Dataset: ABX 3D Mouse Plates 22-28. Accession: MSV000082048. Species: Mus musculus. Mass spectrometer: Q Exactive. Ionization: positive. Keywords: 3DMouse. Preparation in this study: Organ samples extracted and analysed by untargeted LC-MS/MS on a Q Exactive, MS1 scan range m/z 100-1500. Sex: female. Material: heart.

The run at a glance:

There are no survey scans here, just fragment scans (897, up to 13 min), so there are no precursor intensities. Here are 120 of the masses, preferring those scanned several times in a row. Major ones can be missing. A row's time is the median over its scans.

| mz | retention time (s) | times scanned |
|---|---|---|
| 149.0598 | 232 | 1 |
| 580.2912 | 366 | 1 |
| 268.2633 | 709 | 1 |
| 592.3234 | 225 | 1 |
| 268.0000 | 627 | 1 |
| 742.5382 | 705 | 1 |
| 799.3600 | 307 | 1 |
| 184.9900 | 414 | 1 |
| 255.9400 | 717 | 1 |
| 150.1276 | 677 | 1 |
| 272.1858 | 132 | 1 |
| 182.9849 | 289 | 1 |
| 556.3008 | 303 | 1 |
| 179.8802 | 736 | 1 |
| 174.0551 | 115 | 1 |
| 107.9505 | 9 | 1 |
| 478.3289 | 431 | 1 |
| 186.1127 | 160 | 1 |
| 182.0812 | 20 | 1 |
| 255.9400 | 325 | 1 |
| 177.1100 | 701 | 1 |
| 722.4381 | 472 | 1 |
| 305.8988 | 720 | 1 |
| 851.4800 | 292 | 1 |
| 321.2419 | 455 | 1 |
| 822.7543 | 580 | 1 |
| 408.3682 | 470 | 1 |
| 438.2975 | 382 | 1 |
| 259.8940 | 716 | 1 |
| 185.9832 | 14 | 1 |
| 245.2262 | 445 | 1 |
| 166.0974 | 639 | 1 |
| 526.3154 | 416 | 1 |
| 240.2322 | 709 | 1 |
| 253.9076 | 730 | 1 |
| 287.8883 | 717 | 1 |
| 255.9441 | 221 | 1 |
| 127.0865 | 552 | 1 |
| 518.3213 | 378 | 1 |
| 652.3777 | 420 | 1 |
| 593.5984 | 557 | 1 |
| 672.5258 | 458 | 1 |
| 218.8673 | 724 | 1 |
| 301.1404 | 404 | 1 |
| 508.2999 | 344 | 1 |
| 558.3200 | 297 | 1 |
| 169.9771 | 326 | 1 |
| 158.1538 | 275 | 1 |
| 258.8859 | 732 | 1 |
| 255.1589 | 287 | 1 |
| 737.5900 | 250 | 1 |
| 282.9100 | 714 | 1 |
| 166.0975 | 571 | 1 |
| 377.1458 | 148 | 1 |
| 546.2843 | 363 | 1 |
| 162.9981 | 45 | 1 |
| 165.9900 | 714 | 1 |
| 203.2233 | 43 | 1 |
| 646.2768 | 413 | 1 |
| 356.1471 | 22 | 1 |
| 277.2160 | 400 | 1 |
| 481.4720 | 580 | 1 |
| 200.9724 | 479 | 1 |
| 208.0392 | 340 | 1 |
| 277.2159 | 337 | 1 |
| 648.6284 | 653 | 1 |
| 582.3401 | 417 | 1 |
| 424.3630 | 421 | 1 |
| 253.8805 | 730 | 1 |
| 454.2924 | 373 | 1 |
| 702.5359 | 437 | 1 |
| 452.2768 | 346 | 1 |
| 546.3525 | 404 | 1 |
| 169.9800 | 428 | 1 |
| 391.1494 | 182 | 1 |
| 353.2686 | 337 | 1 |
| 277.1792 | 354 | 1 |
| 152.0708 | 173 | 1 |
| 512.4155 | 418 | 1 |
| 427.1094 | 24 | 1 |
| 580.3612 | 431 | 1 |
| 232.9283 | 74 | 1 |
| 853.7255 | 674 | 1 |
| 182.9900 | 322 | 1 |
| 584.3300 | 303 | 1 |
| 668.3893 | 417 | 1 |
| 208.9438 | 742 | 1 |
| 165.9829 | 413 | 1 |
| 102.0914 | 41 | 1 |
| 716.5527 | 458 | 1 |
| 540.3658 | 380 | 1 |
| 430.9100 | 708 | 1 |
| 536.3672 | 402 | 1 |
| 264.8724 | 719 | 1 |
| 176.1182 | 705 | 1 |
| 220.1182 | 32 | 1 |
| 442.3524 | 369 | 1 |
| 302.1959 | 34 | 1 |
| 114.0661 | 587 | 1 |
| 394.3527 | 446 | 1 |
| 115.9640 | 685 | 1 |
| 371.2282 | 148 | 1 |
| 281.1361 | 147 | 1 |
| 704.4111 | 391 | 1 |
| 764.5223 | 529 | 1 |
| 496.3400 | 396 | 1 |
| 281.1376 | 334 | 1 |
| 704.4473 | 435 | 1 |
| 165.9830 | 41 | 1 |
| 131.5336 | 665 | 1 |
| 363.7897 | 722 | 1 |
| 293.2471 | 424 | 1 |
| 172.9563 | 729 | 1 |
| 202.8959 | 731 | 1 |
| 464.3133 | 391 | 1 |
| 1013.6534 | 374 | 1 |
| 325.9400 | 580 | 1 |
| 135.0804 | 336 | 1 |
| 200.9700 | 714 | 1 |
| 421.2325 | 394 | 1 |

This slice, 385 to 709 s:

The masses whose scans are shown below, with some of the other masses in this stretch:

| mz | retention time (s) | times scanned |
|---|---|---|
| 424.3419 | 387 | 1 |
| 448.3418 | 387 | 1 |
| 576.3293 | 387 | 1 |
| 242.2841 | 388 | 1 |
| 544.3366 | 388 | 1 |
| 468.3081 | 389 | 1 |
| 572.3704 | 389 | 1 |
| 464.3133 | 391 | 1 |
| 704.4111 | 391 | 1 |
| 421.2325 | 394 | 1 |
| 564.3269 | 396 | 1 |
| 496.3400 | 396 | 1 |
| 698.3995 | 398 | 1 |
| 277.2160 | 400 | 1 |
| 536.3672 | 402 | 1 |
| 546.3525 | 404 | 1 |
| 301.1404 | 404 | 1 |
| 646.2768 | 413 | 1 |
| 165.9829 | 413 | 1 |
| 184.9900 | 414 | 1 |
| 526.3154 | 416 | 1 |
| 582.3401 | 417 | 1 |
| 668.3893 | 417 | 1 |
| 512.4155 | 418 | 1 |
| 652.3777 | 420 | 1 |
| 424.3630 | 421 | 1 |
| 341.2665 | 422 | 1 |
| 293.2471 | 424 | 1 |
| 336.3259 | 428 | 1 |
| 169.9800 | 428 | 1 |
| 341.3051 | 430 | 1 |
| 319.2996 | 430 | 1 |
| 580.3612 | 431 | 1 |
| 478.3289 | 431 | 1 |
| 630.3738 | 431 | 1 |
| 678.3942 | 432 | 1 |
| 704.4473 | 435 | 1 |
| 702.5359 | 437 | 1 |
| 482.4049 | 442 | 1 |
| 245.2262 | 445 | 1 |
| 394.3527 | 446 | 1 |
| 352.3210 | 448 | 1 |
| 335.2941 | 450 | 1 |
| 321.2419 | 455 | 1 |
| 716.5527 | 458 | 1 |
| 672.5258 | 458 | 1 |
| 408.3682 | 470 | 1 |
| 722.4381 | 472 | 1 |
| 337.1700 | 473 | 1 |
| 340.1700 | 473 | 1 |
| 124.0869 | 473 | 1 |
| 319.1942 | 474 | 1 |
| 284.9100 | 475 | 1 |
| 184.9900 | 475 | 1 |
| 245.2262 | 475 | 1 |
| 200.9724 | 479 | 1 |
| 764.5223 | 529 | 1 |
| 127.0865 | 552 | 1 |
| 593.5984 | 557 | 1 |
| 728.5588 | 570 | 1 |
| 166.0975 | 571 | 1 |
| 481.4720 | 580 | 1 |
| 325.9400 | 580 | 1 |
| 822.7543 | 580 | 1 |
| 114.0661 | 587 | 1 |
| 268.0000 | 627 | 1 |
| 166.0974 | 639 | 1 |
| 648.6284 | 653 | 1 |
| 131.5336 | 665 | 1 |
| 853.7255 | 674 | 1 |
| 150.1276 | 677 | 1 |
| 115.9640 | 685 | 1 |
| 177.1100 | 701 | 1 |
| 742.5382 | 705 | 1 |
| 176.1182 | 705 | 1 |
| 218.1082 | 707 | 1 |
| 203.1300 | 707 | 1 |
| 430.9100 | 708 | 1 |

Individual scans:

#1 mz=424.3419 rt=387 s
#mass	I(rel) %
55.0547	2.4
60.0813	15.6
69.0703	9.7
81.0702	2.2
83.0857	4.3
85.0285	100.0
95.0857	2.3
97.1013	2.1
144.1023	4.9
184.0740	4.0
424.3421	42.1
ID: Composition C25H46NO4+; not identified further. Confidence 1.00.
Peak formulas, by exact mass: 424.3421 precursor; 144.1023 C7H14NO2+; 85.0285 C4H5O2+; 83.0857 C6H11+; 69.0703 C5H9+; 60.0813 C3H10N+

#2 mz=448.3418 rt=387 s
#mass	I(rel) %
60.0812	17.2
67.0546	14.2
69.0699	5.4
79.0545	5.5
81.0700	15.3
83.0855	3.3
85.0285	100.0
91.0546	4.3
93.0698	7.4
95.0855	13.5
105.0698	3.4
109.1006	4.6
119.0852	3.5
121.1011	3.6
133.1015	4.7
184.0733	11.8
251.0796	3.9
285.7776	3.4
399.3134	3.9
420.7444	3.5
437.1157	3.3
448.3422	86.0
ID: C27H45NO4, seen as [M+H]+: CAR 20:4. Double-bond position and branching are not determined. Belongs to acylcarnitine.
Peak formulas, by exact mass: 448.3422 precursor; 133.1015 C10H13+; 119.0852 C9H11+; 109.1006 C8H13+; 105.0698 C8H9+; 95.0855 C7H11+; 93.0698 C7H9+; 91.0546 C7H7+; 85.0285 C4H5O2+; 83.0855 C6H11+; 81.0700 C6H9+; 79.0545 C6H7+; 69.0699 C5H9+; 67.0546 C5H7+; 60.0812 C3H10N+

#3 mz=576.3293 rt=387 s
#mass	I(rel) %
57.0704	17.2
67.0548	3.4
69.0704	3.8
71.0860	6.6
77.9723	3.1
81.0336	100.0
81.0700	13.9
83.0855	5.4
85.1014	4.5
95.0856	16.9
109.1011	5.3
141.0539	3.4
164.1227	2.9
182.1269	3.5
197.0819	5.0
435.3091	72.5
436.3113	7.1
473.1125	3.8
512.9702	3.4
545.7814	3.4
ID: Composition C28H51NO9P+; not identified further. Confidence 0.90. Class: Glycerophospholipids.
Peak formulas, by exact mass: 435.3091 C26H43O5+; 197.0819 C10H13O4+; 109.1011 C8H13+; 95.0856 C7H11+; 85.1014 C6H13+; 83.0855 C6H11+; 81.0700 C6H9+; 81.0336 C5H5O+; 71.0860 C5H11+; 57.0704 C4H9+

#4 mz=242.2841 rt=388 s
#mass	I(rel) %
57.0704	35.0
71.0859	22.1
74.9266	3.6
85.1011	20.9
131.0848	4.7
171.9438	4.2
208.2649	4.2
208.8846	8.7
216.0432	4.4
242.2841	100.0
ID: Composition C16H36N+; not identified further. Confidence 1.00. Class: Organonitrogen compounds.
Peak formulas, by exact mass: 242.2841 precursor; 85.1011 C6H13+; 71.0859 C5H11+; 57.0704 C4H9+

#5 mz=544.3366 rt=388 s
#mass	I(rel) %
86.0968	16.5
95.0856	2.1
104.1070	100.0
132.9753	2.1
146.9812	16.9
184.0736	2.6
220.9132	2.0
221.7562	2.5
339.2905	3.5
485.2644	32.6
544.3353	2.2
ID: C26H52NO7P, seen as [M+Na]+: LPC 18:1.
Peak formulas, by exact mass: 544.3353 precursor; 485.2644 C23H43NaO7P+; 339.2905 C21H39O3+; 146.9812 C2H5NaO4P+; 104.1070 C5H14NO+; 95.0856 C7H11+; 86.0968 C5H12N+

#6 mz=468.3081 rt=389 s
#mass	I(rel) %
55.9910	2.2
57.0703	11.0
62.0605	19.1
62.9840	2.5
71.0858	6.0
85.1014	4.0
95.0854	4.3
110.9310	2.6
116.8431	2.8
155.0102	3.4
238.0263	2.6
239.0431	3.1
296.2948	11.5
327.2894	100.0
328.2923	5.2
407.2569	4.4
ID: lysophosphatidylethanolamine; LPE 17:0; C22H46NO7P; [M+H]+.
Peak formulas, by exact mass: 407.2569 C20H40O6P+; 327.2894 C20H39O3+; 296.2948 C19H38NO+; 95.0854 C7H11+; 71.0858 C5H11+; 62.0605 C2H8NO+; 57.0703 C4H9+

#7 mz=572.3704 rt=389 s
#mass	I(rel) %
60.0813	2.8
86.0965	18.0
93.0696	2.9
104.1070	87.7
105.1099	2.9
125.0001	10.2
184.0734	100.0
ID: [M+H]+ of LPC 22:4, C30H54NO7P (rule-based lipid annotation).
Peak formulas, by exact mass: 184.0734 C5H15NO4P+; 125.0001 C2H6O4P+; 104.1070 C5H14NO+; 86.0965 C5H12N+

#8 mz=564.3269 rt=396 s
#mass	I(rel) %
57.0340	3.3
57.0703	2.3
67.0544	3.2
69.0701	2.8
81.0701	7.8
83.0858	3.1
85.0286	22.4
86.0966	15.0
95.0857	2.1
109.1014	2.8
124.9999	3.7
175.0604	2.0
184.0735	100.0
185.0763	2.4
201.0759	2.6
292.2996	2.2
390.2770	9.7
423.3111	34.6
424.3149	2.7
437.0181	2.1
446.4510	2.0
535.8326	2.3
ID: Composition C25H52NNaO9P+; not identified further. Another ion of the same compound would help confirm this. Confidence 0.96.
Peak formulas, by exact mass: 390.2770 C20H41NO4P+; 86.0966 C5H12N+; 85.0286 C4H5O2+; 81.0701 C6H9+

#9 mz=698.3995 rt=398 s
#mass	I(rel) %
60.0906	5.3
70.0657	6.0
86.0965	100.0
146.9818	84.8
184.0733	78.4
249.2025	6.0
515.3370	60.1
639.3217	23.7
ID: C34H62NNaO10P+; most likely C34H62NO10P as [M+Na]+. No structure assigned. Confidence 0.95. Class: Glycerophospholipids.
Peak formulas, by exact mass: 146.9818 C2H5NaO4P+; 86.0965 C5H12N+; 70.0657 C4H8N+

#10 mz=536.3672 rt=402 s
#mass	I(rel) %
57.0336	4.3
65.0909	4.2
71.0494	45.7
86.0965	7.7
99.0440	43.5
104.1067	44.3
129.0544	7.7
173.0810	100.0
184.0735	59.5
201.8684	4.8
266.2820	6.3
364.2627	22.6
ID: C27H55NO7P+; most likely C27H54NO7P as [M+H]+. No structure assigned. Confidence 0.83. Class: Glycerophospholipids.
Peak formulas, by exact mass: 364.2627 C18H39NO4P+; 184.0735 C5H15NO4P+; 173.0810 C8H13O4+; 129.0544 C6H9O3+; 104.1067 C5H14NO+; 99.0440 C5H7O2+; 86.0965 C5H12N+; 71.0494 C4H7O+; 57.0336 C3H5O+

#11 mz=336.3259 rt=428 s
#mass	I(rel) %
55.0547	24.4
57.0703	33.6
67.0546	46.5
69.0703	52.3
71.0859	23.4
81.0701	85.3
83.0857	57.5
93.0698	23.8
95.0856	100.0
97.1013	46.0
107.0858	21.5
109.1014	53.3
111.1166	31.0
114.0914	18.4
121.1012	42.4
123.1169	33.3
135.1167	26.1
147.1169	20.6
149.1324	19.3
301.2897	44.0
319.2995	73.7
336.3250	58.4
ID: A weak lead: FA 22:2 amide, C22H41NO, [M+H]+. Confidence 0.61.
Peak formulas, by exact mass: 336.3250 precursor; 319.2995 C22H39O+; 301.2897 C22H37+; 149.1324 C11H17+; 147.1169 C11H15+; 135.1167 C10H15+; 123.1169 C9H15+; 121.1012 C9H13+; 114.0914 C6H12NO+; 111.1166 C8H15+; 109.1014 C8H13+; 107.0858 C8H11+; 97.1013 C7H13+; 95.0856 C7H11+; 93.0698 C7H9+; 83.0857 C6H11+; 81.0701 C6H9+; 71.0859 C5H11+; 69.0703 C5H9+; 67.0546 C5H7+; 57.0703 C4H9+; 55.0547 C4H7+

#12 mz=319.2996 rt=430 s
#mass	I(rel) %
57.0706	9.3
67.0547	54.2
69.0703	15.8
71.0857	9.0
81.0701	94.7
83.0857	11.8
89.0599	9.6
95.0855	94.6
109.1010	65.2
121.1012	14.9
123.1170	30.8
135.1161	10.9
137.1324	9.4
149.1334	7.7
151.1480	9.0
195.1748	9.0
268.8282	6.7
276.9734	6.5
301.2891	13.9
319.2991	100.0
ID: Appears at about the same time as scan 11, and together they fit one molecule, C22H41NO, as [M+H]+ there and [M+H-NH3]+ here. The ion is then C22H39O+.
Peak formulas, by exact mass: 319.2991 precursor; 301.2891 C22H37+; 195.1748 C13H23O+; 151.1480 C11H19+; 149.1334 C11H17+; 137.1324 C10H17+; 135.1161 C10H15+; 123.1170 C9H15+; 121.1012 C9H13+; 109.1010 C8H13+; 95.0855 C7H11+; 83.0857 C6H11+; 81.0701 C6H9+; 71.0857 C5H11+; 69.0703 C5H9+; 67.0547 C5H7+; 57.0706 C4H9+

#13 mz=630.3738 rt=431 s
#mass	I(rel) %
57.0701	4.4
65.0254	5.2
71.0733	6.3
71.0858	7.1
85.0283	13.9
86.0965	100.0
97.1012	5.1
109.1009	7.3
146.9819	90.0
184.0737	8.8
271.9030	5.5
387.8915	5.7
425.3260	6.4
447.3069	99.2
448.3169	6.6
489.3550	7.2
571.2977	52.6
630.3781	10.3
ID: Composition C30H58NNaO9P+; not identified further. Confidence 0.95. Class: Glycerophospholipids.
Peak formulas, by exact mass: 630.3781 precursor; 489.3550 C28H50NaO5+; 447.3069 C25H44NaO5+; 146.9819 C2H5NaO4P+; 109.1009 C8H13+; 97.1012 C7H13+; 86.0965 C5H12N+; 85.0283 C4H5O2+; 71.0858 C5H11+; 57.0701 C4H9+

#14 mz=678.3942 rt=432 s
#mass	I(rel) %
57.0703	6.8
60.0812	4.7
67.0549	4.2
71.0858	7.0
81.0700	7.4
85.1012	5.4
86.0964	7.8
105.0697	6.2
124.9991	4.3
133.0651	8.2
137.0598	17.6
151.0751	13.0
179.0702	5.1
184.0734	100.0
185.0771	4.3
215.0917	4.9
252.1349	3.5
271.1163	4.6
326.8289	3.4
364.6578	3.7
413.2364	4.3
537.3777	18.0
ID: Composition C33H61NO11P+; not identified further. Confidence 0.91. Class: Glycerophospholipids.
Peak formulas, by exact mass: 537.3777 C31H53O7+; 215.0917 C10H15O5+; 184.0734 C5H15NO4P+; 179.0702 C10H11O3+; 151.0751 C9H11O2+; 137.0598 C8H9O2+; 133.0651 C9H9O+; 124.9991 C2H6O4P+; 105.0697 C8H9+; 86.0964 C5H12N+; 85.1012 C6H13+; 81.0700 C6H9+; 71.0858 C5H11+; 67.0549 C5H7+; 60.0812 C3H10N+; 57.0703 C4H9+

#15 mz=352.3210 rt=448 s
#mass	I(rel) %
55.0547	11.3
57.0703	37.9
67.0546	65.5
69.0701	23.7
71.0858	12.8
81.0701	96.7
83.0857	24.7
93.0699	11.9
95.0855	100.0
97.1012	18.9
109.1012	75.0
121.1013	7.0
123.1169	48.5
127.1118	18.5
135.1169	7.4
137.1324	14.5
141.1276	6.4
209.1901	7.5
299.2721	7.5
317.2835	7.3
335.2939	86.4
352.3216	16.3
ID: A weak lead: FA 22:3, C22H38O2, [M+NH4]+. Confidence 0.51.
Peak formulas, by exact mass: 352.3216 precursor; 335.2939 C22H39O2+; 317.2835 C22H37O+; 299.2721 C22H35+; 209.1901 C14H25O+; 141.1276 C9H17O+; 137.1324 C10H17+; 135.1169 C10H15+; 127.1118 C8H15O+; 123.1169 C9H15+; 121.1013 C9H13+; 109.1012 C8H13+; 97.1012 C7H13+; 95.0855 C7H11+; 93.0699 C7H9+; 83.0857 C6H11+; 81.0701 C6H9+; 71.0858 C5H11+; 69.0701 C5H9+; 67.0546 C5H7+; 57.0703 C4H9+; 55.0547 C4H7+

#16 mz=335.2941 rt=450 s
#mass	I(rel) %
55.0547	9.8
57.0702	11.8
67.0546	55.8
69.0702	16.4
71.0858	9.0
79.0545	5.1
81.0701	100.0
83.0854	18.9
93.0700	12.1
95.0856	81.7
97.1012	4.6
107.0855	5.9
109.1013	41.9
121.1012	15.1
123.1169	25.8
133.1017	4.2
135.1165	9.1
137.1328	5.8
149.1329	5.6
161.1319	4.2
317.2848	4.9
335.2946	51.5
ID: Comes out with scan 15, and the two masses fit one molecule, C22H38O2, as [M+NH4]+ there and [M+H]+ here. That would make the ion C22H39O2+.
Peak formulas, by exact mass: 335.2946 precursor; 317.2848 C22H37O+; 161.1319 C12H17+; 149.1329 C11H17+; 137.1328 C10H17+; 135.1165 C10H15+; 133.1017 C10H13+; 123.1169 C9H15+; 121.1012 C9H13+; 109.1013 C8H13+; 107.0855 C8H11+; 97.1012 C7H13+; 95.0856 C7H11+; 93.0700 C7H9+; 83.0854 C6H11+; 81.0701 C6H9+; 79.0545 C6H7+; 71.0858 C5H11+; 69.0702 C5H9+; 67.0546 C5H7+; 57.0702 C4H9+; 55.0547 C4H7+

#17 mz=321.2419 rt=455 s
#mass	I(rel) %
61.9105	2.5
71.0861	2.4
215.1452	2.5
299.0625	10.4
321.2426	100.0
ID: Composition C20H33O3+; not identified further. This scan alone may not settle the call.

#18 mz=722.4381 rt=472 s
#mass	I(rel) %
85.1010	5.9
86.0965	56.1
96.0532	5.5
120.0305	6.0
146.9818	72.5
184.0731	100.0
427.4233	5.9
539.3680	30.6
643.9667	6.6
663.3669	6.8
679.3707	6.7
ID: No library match. No confident formula. Small ions: 86.0965 C5H12N+, 85.1010 C6H13+.

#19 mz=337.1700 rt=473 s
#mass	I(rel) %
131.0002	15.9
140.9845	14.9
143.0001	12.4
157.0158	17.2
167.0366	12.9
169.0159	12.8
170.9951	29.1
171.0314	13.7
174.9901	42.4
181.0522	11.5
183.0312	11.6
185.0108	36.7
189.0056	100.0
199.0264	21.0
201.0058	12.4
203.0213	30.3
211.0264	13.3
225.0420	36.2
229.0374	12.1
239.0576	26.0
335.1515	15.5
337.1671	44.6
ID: Reads as nickel adduct ion (NiC15H35O2S+). Confidence 0.66.

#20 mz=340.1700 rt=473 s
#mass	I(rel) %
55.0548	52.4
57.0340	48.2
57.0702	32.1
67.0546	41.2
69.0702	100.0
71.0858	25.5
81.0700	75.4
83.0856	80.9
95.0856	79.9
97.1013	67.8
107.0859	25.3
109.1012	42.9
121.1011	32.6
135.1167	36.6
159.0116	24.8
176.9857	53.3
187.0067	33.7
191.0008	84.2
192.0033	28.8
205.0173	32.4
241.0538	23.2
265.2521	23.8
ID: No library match. No confident formula. Small ions: 135.1167 C10H15+, 121.1011 C9H13+, 109.1012 C8H13+, 107.0859 C8H11+, 97.1013 C7H13+, 95.0856 C7H11+, 83.0856 C6H11+, 81.0700 C6H9+, 71.0858 C5H11+, 69.0702 C5H9+, 67.0546 C5H7+, 57.0702 C4H9+, 57.0340 C3H5O+, 55.0548 C4H7+.

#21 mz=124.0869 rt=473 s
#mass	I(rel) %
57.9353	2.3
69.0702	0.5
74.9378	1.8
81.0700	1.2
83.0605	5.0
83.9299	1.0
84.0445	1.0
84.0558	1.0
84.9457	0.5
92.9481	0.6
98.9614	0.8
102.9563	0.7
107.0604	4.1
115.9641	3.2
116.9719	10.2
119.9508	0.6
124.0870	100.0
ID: Composition C6H10N3+; not identified further.

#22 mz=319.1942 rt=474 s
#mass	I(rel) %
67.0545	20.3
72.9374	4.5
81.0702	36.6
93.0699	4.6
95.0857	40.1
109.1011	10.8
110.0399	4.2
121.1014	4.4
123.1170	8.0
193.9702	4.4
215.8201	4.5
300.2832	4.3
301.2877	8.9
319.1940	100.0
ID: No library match. Candidate ion formulas, none certain: C16H31O4S+, score 0.23. Small ions: 123.1170 C9H15+, 121.1014 C9H13+, 109.1011 C8H13+, 95.0857 C7H11+, 93.0699 C7H9+, 81.0702 C6H9+, 67.0545 C5H7+.

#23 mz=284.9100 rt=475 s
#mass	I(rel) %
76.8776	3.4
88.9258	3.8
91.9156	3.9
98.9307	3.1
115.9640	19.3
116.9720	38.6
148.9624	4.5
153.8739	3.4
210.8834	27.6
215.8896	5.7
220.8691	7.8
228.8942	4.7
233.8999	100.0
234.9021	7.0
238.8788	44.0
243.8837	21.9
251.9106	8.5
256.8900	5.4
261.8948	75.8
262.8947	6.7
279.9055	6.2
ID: Reads as inorganic or metal-containing ion. Confidence 0.80.

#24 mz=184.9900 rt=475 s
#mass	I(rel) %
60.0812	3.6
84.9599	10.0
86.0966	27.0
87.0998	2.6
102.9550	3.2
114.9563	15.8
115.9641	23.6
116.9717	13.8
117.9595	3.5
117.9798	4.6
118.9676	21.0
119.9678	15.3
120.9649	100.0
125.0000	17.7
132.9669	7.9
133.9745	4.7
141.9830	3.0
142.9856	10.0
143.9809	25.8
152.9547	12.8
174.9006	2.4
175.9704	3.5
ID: Reads as inorganic or metal-containing ion. Confidence 0.80.

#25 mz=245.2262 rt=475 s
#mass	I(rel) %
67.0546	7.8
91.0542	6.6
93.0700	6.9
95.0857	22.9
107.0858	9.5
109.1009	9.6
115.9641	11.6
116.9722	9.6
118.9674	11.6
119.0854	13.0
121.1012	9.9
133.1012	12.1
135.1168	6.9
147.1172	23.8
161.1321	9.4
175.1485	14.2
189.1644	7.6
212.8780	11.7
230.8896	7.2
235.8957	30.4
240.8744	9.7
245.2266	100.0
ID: Composition C18H29+; not identified further. Confidence 0.96.
Peak formulas, by exact mass: 245.2266 precursor; 189.1644 C14H21+; 175.1485 C13H19+; 161.1321 C12H17+; 147.1172 C11H15+; 135.1168 C10H15+; 133.1012 C10H13+; 121.1012 C9H13+; 119.0854 C9H11+; 109.1009 C8H13+; 107.0858 C8H11+; 95.0857 C7H11+; 93.0700 C7H9+; 91.0542 C7H7+; 67.0546 C5H7+
Candidates for C18H30O [M+H-H2O]+, with the chance of each: octadeca-7,9,12,15-tetraen-6-ol, CCC=CCC=CCC=CC=CC(O)CCCCC, p=0.14; octadeca-4,6,9,12-tetraen-3-ol, CCCCCC=CCC=CCC=CC=CC(O)CC, p=0.09; other, p=0.77

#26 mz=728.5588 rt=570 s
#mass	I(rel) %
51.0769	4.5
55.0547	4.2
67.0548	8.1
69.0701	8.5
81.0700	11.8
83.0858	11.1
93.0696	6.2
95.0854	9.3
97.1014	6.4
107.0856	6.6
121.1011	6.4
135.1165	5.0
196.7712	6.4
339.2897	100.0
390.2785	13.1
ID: Composition C41H79NO7P+; not identified further. Confidence 1.00. Class: Glycerophospholipids.
Peak formulas, by exact mass: 339.2897 C21H39O3+; 135.1165 C10H15+; 121.1011 C9H13+; 107.0856 C8H11+; 97.1014 C7H13+; 95.0854 C7H11+; 93.0696 C7H9+; 83.0858 C6H11+; 81.0700 C6H9+; 69.0701 C5H9+; 67.0548 C5H7+; 55.0547 C4H7+

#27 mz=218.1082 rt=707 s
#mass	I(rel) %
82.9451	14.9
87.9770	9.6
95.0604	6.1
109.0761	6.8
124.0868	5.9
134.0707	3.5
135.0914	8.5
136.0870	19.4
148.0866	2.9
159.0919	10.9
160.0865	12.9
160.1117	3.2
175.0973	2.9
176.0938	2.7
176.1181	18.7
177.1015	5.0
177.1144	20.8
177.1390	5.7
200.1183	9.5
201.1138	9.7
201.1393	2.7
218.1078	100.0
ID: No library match. No confident formula. Small ions: 124.0868 C6H10N3+, 109.0761 C6H9N2+, 95.0604 C5H7N2+.

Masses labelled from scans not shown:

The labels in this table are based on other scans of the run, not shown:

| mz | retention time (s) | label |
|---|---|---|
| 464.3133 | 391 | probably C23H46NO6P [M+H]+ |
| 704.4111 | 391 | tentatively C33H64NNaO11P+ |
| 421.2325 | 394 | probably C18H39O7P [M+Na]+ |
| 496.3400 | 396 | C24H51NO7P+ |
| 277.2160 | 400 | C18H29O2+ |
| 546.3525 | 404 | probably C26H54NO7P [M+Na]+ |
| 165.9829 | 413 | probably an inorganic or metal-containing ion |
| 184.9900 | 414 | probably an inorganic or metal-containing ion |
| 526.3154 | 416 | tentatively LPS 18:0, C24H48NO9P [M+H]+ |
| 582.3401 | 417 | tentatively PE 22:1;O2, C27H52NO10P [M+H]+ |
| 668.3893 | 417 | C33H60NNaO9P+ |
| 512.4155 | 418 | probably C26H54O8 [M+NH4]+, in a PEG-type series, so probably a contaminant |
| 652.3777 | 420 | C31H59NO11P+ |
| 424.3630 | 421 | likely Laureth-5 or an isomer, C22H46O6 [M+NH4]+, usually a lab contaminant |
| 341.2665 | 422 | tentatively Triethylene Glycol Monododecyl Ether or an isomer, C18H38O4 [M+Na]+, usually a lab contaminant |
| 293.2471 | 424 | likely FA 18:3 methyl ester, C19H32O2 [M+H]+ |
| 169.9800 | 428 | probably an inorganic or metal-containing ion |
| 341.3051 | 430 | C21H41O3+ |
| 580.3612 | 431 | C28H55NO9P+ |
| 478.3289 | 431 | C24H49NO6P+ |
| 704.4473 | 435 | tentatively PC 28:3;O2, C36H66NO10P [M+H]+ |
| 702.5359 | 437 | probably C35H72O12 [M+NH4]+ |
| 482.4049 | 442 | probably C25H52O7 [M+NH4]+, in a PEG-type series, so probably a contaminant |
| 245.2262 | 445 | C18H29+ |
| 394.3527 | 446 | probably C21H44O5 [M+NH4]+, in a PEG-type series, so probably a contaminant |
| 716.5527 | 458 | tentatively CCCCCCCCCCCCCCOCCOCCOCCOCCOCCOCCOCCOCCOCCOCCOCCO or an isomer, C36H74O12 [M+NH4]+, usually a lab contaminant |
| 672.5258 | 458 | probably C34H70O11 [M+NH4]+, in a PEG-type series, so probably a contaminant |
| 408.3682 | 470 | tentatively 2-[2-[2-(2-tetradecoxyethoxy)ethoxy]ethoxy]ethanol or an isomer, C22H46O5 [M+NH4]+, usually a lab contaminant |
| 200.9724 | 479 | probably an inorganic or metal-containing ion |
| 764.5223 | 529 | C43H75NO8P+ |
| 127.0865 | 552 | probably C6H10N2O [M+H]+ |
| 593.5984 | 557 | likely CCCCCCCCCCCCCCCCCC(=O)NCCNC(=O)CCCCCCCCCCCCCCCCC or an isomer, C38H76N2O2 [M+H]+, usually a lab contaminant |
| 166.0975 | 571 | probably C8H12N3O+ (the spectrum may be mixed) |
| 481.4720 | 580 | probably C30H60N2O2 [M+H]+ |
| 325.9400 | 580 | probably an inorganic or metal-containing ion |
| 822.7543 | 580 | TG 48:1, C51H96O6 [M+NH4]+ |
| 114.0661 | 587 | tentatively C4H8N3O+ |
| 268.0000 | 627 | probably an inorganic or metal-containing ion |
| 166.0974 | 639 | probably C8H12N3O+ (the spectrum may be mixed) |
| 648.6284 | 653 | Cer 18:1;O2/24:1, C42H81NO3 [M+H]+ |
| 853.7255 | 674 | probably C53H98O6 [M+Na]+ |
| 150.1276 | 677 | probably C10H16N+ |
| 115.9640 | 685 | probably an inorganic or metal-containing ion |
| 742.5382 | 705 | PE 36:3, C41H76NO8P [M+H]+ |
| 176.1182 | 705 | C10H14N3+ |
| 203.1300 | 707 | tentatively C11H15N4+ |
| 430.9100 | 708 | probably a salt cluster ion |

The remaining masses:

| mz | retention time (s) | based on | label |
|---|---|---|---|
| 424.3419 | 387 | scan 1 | C25H46NO4+ |
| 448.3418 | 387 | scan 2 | putatively CAR 20:4, C27H45NO4 [M+H]+ |
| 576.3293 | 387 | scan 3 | C28H51NO9P+ |
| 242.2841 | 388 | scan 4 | C16H36N+ |
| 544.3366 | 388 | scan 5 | putatively LPC 18:1, C26H52NO7P [M+Na]+ |
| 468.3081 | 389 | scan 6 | LPE 17:0, C22H46NO7P [M+H]+ |
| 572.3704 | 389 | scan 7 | LPC 22:4, C30H54NO7P [M+H]+ |
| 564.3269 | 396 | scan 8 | probably C25H52NNaO9P+ |
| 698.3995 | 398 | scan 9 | probably C34H62NO10P [M+Na]+ |
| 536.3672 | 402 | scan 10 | probably C27H54NO7P [M+H]+ |
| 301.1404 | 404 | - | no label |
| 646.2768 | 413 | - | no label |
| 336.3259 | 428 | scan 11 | tentatively FA 22:2 amide, C22H41NO [M+H]+, usually a lab contaminant |
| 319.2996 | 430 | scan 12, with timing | probably [M+H-NH3]+ of the molecule that gives 336.3259 (tentatively FA 22:2 amide), usually a lab contaminant |
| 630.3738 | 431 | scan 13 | C30H58NNaO9P+ |
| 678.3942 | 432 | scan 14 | C33H61NO11P+ |
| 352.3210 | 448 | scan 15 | tentatively FA 22:3, C22H38O2 [M+NH4]+ |
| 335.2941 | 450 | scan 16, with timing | probably [M+H]+ of the molecule that gives 352.3210 (tentatively FA 22:3) |
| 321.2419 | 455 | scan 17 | probably C20H33O3+ |
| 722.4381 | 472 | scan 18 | no label |
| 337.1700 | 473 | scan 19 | probably a nickel adduct ion |
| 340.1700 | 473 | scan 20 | no label |
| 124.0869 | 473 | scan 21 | probably C6H10N3+ |
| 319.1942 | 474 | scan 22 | no label |
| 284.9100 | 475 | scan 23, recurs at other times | probably an inorganic or metal-containing ion (perhaps background, or a peak's tail) |
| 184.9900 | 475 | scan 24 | probably an inorganic or metal-containing ion |
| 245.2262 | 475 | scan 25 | C18H29+ |
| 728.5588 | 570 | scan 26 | C41H79NO7P+ |
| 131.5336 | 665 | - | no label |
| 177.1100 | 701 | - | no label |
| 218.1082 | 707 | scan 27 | no label |

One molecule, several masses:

- At 428 s, 2 masses probably come from one molecule, tentatively FA 22:2 amide (C22H41NO), usually a lab contaminant: 336.3259 [M+H]+ and 319.2996 [M+H-NH3]+.
- At 448 s, 2 masses probably come from one molecule, tentatively FA 22:3 (C22H38O2): 352.3210 [M+NH4]+ and 335.2941 [M+H]+.